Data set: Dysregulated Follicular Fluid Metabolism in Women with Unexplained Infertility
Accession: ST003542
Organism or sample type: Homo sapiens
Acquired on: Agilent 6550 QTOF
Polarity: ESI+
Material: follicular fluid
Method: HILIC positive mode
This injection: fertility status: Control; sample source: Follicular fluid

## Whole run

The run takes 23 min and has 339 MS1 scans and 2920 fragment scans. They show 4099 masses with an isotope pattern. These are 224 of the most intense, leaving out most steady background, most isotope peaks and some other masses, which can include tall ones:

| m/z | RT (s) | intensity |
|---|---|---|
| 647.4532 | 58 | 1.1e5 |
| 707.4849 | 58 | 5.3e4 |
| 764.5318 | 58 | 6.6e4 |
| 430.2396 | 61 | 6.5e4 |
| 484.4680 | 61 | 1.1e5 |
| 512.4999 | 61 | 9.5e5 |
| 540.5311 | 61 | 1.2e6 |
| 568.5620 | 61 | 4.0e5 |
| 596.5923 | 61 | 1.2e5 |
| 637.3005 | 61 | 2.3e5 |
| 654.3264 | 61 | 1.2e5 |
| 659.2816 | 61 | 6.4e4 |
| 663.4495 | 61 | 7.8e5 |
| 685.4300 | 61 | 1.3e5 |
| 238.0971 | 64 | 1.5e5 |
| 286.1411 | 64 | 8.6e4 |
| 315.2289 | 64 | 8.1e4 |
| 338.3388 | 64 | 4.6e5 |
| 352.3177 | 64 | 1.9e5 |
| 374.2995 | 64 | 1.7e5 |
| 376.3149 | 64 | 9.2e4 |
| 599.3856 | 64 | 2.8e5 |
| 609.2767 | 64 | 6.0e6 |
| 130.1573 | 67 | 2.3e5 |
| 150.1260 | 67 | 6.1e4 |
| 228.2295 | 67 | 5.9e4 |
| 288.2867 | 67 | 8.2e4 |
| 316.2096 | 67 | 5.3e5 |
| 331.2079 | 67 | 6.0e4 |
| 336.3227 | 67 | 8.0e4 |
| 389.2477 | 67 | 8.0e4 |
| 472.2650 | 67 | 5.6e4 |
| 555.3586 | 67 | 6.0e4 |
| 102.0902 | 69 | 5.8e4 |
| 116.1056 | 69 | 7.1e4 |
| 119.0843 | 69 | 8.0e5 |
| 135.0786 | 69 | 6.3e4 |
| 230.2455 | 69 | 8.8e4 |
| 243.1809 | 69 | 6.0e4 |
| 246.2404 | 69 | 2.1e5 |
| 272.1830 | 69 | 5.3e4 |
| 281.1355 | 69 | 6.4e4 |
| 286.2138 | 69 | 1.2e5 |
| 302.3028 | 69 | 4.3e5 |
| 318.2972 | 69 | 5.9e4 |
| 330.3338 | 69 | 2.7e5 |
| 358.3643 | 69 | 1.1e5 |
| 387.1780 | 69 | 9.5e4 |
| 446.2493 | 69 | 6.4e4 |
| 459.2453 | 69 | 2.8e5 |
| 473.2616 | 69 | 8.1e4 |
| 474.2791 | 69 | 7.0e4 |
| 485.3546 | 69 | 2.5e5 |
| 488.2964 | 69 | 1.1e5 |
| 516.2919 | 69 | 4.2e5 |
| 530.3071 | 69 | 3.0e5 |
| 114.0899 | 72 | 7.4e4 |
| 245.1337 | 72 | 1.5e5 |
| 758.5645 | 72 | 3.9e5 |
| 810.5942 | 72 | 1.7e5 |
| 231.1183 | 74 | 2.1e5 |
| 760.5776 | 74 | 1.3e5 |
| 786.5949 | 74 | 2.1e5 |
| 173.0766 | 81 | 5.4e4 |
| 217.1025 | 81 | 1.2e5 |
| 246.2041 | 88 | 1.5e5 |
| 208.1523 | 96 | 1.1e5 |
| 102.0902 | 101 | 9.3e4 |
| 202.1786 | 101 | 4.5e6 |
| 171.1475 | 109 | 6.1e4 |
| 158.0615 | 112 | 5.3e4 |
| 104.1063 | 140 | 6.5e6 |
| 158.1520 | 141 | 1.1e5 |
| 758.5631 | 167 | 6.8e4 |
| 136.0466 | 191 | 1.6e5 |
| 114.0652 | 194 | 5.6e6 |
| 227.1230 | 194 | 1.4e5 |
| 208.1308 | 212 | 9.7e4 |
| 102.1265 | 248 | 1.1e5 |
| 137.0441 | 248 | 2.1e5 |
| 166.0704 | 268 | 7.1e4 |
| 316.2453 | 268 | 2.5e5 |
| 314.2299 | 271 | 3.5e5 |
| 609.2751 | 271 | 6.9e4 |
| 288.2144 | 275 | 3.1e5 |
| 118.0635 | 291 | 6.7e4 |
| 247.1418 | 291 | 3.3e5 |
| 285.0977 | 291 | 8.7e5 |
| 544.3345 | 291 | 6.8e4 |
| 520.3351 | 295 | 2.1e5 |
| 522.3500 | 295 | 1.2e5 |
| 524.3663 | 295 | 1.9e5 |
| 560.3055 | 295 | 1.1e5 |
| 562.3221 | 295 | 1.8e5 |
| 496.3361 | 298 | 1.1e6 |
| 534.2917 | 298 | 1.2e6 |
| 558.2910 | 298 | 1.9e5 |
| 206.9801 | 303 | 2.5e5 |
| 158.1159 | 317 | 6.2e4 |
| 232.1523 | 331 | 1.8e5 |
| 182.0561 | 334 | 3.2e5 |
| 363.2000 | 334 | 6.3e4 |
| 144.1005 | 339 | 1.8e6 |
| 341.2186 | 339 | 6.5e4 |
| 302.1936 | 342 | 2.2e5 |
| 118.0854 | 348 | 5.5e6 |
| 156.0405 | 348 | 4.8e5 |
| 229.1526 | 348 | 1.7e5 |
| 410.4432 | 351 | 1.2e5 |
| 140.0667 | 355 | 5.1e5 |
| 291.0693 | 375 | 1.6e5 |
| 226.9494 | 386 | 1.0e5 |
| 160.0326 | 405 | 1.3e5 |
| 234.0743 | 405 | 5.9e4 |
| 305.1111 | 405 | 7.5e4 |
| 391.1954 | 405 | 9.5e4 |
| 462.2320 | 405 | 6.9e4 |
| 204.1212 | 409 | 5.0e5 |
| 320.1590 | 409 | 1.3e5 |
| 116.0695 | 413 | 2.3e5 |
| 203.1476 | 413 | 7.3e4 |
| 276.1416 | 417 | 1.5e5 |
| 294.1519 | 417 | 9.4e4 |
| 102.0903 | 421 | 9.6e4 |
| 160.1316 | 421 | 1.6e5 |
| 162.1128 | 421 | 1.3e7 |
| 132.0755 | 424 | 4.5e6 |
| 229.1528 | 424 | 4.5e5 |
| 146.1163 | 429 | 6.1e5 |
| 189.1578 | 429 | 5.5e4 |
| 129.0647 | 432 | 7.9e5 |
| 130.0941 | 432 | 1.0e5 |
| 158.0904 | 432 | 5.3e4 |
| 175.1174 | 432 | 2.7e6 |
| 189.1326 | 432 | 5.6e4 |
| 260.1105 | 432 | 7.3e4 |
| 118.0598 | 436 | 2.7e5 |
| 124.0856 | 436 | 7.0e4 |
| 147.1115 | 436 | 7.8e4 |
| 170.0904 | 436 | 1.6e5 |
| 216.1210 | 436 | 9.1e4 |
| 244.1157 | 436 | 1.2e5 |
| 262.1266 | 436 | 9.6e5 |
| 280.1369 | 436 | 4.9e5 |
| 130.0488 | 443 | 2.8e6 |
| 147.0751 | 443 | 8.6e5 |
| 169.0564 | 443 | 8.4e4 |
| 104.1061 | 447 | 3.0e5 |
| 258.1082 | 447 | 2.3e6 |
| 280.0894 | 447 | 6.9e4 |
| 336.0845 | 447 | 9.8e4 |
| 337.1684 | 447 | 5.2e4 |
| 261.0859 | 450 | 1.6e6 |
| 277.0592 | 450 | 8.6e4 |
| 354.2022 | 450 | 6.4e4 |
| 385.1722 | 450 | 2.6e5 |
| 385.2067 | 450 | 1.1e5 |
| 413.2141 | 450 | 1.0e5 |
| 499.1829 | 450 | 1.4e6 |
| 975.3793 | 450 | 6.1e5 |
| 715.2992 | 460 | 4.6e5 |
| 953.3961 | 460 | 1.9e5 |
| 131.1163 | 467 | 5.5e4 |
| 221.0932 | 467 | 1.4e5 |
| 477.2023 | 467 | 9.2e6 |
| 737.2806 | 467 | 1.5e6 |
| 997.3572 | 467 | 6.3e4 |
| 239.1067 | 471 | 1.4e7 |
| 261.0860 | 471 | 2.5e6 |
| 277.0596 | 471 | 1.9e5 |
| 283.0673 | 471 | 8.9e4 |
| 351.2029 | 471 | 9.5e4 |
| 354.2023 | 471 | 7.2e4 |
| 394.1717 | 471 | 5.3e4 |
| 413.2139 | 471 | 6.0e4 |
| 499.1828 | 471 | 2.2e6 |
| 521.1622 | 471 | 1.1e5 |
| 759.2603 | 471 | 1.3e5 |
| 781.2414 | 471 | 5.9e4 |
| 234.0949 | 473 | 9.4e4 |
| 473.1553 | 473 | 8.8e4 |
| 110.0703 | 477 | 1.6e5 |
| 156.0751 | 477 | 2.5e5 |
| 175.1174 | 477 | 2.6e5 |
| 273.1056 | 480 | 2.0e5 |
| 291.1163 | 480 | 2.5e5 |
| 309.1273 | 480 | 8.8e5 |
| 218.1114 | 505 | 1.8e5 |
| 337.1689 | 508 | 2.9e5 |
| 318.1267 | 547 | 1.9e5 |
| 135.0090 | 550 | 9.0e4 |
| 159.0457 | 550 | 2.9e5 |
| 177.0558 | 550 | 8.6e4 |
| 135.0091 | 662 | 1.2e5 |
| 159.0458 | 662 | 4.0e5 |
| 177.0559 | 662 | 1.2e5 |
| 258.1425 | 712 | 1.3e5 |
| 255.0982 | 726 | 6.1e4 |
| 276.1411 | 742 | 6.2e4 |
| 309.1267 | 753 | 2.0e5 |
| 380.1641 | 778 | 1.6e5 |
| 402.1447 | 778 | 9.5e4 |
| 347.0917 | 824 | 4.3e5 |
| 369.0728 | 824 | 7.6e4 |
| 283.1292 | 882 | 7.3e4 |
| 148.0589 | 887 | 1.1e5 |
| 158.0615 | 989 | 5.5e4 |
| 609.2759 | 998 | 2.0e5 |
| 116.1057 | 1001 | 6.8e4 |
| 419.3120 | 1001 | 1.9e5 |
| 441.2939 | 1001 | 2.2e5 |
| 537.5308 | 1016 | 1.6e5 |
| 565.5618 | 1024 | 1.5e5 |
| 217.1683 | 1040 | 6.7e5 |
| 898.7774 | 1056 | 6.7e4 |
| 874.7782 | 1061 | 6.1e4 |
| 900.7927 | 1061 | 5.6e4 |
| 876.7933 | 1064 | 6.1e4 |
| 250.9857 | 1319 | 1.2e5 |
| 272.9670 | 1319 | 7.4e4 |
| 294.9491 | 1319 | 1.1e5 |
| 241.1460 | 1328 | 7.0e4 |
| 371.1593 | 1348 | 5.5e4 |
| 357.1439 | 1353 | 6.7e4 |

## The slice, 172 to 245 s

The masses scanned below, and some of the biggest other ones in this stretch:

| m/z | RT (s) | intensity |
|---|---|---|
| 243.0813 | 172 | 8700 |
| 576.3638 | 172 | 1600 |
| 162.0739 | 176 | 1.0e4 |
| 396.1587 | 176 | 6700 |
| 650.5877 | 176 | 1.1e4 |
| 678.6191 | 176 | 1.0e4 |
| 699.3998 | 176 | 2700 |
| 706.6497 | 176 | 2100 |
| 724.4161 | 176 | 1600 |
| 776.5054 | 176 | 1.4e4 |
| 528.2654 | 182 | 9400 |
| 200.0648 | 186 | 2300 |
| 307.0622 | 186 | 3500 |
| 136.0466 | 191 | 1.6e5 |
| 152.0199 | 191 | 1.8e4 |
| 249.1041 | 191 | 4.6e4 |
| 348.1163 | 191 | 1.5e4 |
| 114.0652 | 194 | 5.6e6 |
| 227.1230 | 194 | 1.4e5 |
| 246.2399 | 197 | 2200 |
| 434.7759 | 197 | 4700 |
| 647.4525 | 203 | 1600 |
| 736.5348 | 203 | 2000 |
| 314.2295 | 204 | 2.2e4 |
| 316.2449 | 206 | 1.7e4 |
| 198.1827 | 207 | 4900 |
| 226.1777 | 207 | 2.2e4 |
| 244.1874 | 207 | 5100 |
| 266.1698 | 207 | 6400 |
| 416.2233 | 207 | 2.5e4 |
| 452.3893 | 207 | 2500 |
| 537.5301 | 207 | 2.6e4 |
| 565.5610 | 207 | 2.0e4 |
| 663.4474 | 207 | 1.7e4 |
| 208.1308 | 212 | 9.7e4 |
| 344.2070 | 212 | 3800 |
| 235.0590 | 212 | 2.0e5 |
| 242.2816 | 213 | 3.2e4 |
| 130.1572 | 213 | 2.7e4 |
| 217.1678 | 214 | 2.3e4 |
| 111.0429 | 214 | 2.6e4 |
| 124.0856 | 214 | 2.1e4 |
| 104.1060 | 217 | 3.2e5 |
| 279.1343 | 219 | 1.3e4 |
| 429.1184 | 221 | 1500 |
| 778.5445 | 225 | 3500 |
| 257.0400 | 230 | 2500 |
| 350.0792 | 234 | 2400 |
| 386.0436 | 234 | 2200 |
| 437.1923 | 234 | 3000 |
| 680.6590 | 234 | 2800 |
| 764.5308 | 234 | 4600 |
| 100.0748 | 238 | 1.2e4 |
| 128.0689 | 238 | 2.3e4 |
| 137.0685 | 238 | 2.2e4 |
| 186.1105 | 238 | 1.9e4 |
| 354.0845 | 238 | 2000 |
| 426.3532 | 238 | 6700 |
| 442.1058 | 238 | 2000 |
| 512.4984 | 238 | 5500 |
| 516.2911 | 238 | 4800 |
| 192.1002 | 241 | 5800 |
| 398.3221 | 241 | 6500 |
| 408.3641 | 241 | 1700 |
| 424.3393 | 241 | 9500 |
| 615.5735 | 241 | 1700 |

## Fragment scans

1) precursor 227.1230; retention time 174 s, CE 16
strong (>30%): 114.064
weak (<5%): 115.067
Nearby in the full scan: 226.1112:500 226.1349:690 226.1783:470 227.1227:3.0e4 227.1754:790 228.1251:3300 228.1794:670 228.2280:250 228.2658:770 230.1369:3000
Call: Ion formula C8H15N6O2+; adduct and structure open.
Peak formulas, by exact mass: 114.064 = C4H8N3O+

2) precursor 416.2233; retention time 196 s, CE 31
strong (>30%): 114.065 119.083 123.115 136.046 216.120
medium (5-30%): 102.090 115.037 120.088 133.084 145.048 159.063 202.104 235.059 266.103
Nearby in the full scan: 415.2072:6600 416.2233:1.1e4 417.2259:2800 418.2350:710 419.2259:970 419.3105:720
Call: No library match. No confident formula. Small ions: 123.115 C9H15+, 115.037 C5H7O3+, 114.065 C4H8N3O+.

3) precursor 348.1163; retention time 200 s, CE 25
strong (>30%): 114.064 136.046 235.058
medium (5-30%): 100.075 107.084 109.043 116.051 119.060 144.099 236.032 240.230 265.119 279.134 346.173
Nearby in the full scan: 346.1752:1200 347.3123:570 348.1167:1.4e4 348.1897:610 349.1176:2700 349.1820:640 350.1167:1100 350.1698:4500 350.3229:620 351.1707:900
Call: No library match. No confident formula. Small ions: 114.064 C4H8N3O+, 107.084 C8H11+.

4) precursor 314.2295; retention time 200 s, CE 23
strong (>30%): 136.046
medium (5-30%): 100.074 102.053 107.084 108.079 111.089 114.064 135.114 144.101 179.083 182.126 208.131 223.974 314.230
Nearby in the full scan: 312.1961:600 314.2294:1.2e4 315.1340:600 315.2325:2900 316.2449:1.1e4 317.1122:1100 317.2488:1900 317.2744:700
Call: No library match. No confident formula. Small ions: 114.064 C4H8N3O+, 108.079 C7H10N+, 107.084 C8H11+.

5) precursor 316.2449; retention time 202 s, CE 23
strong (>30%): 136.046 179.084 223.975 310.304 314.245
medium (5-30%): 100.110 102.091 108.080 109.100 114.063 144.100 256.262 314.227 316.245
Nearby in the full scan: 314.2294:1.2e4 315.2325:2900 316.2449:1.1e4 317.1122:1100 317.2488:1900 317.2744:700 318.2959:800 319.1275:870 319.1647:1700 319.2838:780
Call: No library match. No confident formula. Small ions: 109.100 C8H13+, 108.080 C7H10N+, 102.091 C5H12NO+.

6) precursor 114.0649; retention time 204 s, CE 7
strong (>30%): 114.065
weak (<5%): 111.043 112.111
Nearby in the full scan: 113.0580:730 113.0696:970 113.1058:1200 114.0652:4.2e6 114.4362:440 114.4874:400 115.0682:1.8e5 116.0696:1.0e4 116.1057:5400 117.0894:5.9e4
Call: Ion formula C4H8N3O+; adduct and structure open. May be an in-source fragment.

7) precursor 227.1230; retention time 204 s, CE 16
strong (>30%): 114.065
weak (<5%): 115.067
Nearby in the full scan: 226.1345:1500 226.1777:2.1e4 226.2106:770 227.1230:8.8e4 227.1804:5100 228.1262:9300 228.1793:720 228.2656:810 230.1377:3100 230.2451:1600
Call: Elutes with scan 6, and together they fit one molecule, C4H7N3O, as [M+H]+ there and [2M+H]+ here. So this ion is probably C8H15N6O2+.
Peak formulas, by exact mass: 114.065 = C4H8N3O+

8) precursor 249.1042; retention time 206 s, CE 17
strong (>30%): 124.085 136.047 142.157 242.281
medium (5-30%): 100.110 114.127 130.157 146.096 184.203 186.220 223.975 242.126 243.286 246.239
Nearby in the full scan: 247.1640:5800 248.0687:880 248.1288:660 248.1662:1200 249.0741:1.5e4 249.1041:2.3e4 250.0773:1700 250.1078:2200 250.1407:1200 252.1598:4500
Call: Appears at about the same time as scan 6, and the two masses fit one molecule, C4H7N3O, as [M+H]+ there and [2M+Na]+ here. That would make the ion C8H14N6NaO2+.

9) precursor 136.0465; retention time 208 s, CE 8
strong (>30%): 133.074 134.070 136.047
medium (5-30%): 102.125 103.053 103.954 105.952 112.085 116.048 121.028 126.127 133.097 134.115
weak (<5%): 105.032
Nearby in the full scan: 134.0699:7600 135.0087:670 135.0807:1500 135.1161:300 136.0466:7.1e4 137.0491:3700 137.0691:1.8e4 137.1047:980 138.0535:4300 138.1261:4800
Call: Comes out with scan 6, and together they fit one molecule, C4H7N3O, as [M+H]+ there and [M+Na]+ here. Going by this scan only: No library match. No confident formula.

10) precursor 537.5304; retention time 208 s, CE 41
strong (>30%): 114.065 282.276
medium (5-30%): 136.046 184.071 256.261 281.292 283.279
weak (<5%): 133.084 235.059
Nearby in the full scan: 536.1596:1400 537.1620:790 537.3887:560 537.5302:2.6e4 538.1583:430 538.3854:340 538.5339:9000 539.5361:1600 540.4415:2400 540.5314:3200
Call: Ion formula C34H69N2O2+; adduct and structure open.
Peak formulas, by exact mass: 282.276 = C18H36NO+; 281.292 = C18H37N2+; 256.261 = C16H34NO+

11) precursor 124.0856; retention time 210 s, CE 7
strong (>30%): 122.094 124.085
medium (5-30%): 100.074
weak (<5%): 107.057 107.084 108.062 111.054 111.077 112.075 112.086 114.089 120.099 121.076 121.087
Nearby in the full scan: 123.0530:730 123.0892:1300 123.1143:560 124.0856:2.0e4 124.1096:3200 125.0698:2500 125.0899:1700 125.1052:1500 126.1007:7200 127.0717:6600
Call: Ion formula probably C6H10N3+. This spectrum alone may not be enough to confirm it.

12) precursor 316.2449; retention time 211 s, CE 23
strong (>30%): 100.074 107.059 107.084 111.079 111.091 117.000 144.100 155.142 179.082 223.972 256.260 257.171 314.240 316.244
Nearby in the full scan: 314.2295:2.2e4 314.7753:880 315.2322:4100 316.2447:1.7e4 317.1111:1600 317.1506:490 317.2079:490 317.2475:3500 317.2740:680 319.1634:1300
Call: Ion formula probably C17H34NO4+. A better scan would help confirm this. Some main peaks are unassigned, so the spectrum may be mixed.

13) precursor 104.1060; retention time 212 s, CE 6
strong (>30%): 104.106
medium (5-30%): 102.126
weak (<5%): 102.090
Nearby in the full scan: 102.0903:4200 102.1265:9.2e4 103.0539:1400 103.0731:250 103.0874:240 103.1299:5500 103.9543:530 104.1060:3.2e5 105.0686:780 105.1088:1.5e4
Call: Ion formula C5H14NO+; adduct and structure open. May be an in-source fragment.

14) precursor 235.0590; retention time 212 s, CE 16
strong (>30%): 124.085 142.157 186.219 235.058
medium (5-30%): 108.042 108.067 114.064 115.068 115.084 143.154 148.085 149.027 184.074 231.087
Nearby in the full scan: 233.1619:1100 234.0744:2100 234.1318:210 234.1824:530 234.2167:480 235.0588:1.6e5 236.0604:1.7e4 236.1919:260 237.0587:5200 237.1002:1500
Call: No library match. No confident formula. Small ions: 124.085 C6H10N3+.

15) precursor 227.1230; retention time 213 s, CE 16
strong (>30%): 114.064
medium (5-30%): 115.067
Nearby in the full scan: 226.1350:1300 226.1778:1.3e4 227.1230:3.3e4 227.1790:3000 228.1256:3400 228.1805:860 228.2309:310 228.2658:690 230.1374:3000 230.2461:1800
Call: Elutes with scan 6, and the two masses fit one molecule, C4H7N3O, as [M+H]+ there and [2M+H]+ here. That would make the ion C8H15N6O2+.
Peak formulas, by exact mass: 114.064 = C4H8N3O+

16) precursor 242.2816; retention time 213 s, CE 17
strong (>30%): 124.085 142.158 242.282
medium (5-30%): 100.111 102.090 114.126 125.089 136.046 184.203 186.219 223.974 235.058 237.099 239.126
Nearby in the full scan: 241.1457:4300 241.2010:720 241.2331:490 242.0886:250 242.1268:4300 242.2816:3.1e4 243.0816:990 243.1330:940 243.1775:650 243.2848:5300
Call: Ion formula probably C16H36N+.

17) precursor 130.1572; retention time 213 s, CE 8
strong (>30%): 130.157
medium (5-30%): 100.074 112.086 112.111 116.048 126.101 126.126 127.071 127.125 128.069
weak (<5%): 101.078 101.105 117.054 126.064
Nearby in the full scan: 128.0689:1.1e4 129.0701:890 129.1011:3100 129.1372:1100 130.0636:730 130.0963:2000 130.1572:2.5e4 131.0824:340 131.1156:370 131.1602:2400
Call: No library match. No confident formula.

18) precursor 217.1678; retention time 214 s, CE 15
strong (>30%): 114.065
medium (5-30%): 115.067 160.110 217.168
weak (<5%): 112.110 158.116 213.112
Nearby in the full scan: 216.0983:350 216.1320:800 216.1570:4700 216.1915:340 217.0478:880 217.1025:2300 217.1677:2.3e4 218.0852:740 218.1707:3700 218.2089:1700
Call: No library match. No confident formula. Small ions: 160.110 C11H14N+.

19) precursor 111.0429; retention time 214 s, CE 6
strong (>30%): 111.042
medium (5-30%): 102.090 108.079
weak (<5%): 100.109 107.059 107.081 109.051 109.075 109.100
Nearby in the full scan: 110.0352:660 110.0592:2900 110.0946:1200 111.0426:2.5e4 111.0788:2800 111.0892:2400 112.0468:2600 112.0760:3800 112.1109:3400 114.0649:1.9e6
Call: Ion formula C6H7O2+; adduct and structure open. May be an in-source fragment.

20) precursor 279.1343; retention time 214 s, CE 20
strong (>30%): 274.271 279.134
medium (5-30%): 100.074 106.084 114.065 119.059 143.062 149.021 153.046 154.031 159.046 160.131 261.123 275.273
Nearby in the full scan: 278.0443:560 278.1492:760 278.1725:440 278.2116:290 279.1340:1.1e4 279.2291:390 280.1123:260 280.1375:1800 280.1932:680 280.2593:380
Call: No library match. No confident formula. Mass differences fit H2O to 261.123. Small ions: 119.059 C7H7N2+.

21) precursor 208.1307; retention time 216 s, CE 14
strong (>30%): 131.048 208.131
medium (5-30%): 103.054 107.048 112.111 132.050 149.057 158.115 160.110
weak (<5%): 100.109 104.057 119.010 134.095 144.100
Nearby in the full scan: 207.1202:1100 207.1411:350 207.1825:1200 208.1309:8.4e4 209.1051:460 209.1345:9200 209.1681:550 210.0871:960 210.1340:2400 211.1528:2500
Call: Ion formula C12H18NO2+; adduct and structure open. A better scan would help confirm this.
Peak formulas, by exact mass: 208.131 = C12H18NO2+ (precursor); 160.110 = C11H14N+ loss of CH4O2; 144.100 = C7H14NO2+ loss of C5H4; 134.095 = C9H12N+ loss of C3H6O2; 131.048 = C9H7O+; 112.111 = C7H14N+ loss of C5H4O2; 107.048 = C7H7O+; 103.054 = C8H7+

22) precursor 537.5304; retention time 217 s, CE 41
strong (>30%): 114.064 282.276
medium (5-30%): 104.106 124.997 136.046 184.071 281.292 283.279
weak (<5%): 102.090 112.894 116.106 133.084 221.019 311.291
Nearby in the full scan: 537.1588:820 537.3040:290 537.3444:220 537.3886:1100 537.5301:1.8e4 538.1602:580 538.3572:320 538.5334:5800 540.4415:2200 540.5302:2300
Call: C34H69N2O2+; most likely C34H68N2O2 as [M+H]+. No structure assigned.
Peak formulas, by exact mass: 311.291 = C20H39O2+; 282.276 = C18H36NO+; 281.292 = C18H37N2+; 116.106 = C6H14NO+; 104.106 = C5H14NO+; 102.090 = C5H12NO+
Candidates for C34H68N2O2 [M+H]+, with the chance of each: N-[2-(hexadecanoylamino)ethyl]hexadecanamide, CCCCCCCCCCCCCCCC(=O)NCCNC(=O)CCCCCCCCCCCCCCC (0.31); not listed (0.69)

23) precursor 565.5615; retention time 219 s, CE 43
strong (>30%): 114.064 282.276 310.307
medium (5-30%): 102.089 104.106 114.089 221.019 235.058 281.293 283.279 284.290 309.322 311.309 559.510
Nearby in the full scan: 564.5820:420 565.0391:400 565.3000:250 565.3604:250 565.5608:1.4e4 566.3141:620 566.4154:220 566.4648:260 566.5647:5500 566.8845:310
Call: [M+H]+ of C36H72N2O2; a weak lead is N-[2-(hexadecanoylamino)ethyl]octadecanamide, CCCCCCCCCCCCCCCCCC(=O)NCCNC(=O)CCCCCCCCCCCCCCC or something close to it. Class: Fatty Acyls.
Peak formulas, by exact mass: 310.307 = C20H40NO+; 309.322 = C20H41N2+; 282.276 = C18H36NO+; 281.293 = C18H37N2+; 104.106 = C5H14NO+

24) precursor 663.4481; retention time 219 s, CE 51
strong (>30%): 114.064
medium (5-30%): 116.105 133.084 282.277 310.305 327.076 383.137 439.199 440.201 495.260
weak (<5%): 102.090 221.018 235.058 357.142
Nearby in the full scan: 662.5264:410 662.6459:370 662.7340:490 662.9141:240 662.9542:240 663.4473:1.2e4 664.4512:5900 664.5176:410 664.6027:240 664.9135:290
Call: Ion formula C42H64O4P+; adduct and structure open. Some main peaks are unassigned, so the spectrum may be mixed.

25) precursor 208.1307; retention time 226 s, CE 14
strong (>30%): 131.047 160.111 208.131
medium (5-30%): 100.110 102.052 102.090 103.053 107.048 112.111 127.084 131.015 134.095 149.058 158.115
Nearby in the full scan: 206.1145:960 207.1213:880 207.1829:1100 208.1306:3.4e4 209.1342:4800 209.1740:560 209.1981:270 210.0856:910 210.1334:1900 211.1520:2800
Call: Ion formula probably C12H18NO2+. A better scan would help confirm this.
Peak formulas, by exact mass: 208.131 = C12H18NO2+ (precursor); 160.111 = C11H14N+ loss of CH4O2; 158.115 = C8H16NO2+ loss of C4H2; 149.058 = C9H9O2+ loss of C3H9N; 134.095 = C9H12N+ loss of C3H6O2; 131.047 = C9H7O+; 112.111 = C7H14N+ loss of C5H4O2; 107.048 = C7H7O+; 103.053 = C8H7+; 102.090 = C5H12NO+

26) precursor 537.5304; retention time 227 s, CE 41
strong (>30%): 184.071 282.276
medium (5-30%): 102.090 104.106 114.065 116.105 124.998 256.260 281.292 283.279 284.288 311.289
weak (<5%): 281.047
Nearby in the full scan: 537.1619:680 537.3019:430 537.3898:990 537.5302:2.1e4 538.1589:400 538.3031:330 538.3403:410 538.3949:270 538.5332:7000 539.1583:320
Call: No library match. No confident formula. Small ions: 114.065 C4H8N3O+, 104.106 C5H14NO+. Commonly read as 104.106 (choline), though other structures fit.

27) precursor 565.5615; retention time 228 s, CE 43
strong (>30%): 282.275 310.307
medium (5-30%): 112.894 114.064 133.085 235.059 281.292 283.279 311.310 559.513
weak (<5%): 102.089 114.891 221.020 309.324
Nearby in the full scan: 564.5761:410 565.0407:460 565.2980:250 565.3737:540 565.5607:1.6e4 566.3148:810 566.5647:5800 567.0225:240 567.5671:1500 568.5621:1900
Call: Ion formula probably C36H73N2O2+.
Peak formulas, by exact mass: 310.307 = C20H40NO+; 309.324 = C20H41N2+; 282.275 = C18H36NO+; 281.292 = C18H37N2+
Candidates for C36H72N2O2 [M+H]+, with the chance of each: N-[2-(hexadecanoylamino)ethyl]octadecanamide, CCCCCCCCCCCCCCCCCC(=O)NCCNC(=O)CCCCCCCCCCCCCCC (0.21); not listed (0.79)

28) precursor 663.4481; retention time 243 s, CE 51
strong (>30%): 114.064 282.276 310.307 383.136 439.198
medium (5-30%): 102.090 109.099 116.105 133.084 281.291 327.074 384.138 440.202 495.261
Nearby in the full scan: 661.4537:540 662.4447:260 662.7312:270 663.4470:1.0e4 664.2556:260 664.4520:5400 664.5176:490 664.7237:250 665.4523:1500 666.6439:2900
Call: Ion formula C42H64O4P+; adduct and structure open. Some main peaks are unassigned, so the spectrum may be mixed.

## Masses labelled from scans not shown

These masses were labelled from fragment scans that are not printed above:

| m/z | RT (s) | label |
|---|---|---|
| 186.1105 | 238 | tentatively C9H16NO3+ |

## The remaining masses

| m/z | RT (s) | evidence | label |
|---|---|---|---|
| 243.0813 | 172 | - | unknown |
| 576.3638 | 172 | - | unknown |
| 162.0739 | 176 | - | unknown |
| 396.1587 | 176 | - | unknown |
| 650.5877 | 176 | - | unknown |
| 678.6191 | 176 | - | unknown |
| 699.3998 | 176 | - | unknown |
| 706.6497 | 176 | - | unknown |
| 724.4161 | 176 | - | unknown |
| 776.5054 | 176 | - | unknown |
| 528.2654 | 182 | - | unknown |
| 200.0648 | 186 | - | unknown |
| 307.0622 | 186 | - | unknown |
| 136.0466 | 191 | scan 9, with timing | probably [M+Na]+ of the molecule that gives 114.0652 (C4H7N3O) |
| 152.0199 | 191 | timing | probably [M+K]+ of the molecule that gives 114.0652 (C4H7N3O) |
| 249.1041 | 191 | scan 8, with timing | probably [2M+Na]+ of the molecule that gives 114.0652 (C4H7N3O) |
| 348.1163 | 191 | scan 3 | unknown |
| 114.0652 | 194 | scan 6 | probably C4H8N3O+, which with 136.0466, 152.0199, 227.1230 and 249.1041 fits [M+H]+ of C4H7N3O |
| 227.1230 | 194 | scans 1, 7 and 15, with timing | probably [2M+H]+ of the molecule that gives 114.0652 (C4H7N3O) |
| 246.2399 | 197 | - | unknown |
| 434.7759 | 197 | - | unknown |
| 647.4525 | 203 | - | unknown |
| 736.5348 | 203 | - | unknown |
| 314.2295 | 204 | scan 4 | unknown |
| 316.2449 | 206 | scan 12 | tentatively C17H34NO4+ (the spectrum may be mixed) |
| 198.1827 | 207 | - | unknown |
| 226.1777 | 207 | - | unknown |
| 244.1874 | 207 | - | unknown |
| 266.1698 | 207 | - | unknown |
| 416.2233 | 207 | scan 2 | unknown |
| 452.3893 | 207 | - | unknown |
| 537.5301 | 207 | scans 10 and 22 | probably C34H68N2O2 [M+H]+ |
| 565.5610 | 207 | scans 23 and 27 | tentatively N-[2-(hexadecanoylamino)ethyl]octadecanamide or an isomer, C36H72N2O2 [M+H]+, usually a lab contaminant |
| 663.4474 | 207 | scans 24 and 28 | probably C42H64O4P+ (the spectrum may be mixed) |
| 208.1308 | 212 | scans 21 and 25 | probably C12H18NO2+ |
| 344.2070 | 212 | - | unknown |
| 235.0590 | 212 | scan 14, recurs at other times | unknown (perhaps background, or a peak's tail) |
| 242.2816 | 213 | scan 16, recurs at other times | tentatively C16H36N+ (perhaps background, or a peak's tail) |
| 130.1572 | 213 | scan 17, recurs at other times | unknown (perhaps background, or a peak's tail) |
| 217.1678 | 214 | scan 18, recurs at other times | unknown (perhaps background, or a peak's tail) |
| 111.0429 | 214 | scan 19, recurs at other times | probably C6H7O2+ (perhaps background, or a peak's tail) |
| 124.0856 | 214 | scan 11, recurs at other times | tentatively C6H10N3+ (perhaps background, or a peak's tail) |
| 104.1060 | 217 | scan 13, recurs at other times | probably C5H14NO+ (perhaps background, or a peak's tail) |
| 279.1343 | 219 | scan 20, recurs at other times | unknown (perhaps background, or a peak's tail) |
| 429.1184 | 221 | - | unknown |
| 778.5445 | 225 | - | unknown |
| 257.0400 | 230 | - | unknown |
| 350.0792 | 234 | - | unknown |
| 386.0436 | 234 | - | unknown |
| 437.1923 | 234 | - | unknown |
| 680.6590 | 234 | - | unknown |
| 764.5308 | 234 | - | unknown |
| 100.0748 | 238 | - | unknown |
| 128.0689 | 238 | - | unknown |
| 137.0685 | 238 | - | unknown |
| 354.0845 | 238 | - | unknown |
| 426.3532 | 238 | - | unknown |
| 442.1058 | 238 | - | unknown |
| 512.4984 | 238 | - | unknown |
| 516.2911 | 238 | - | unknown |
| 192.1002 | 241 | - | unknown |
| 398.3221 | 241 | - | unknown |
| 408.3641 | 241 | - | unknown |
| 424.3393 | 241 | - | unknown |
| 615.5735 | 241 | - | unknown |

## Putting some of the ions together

- At 194 s, 5 masses probably come from one molecule, C4H7N3O: 114.0652 [M+H]+, 136.0466 [M+Na]+, 152.0199 [M+K]+, 227.1230 [2M+H]+ and 249.1041 [2M+Na]+.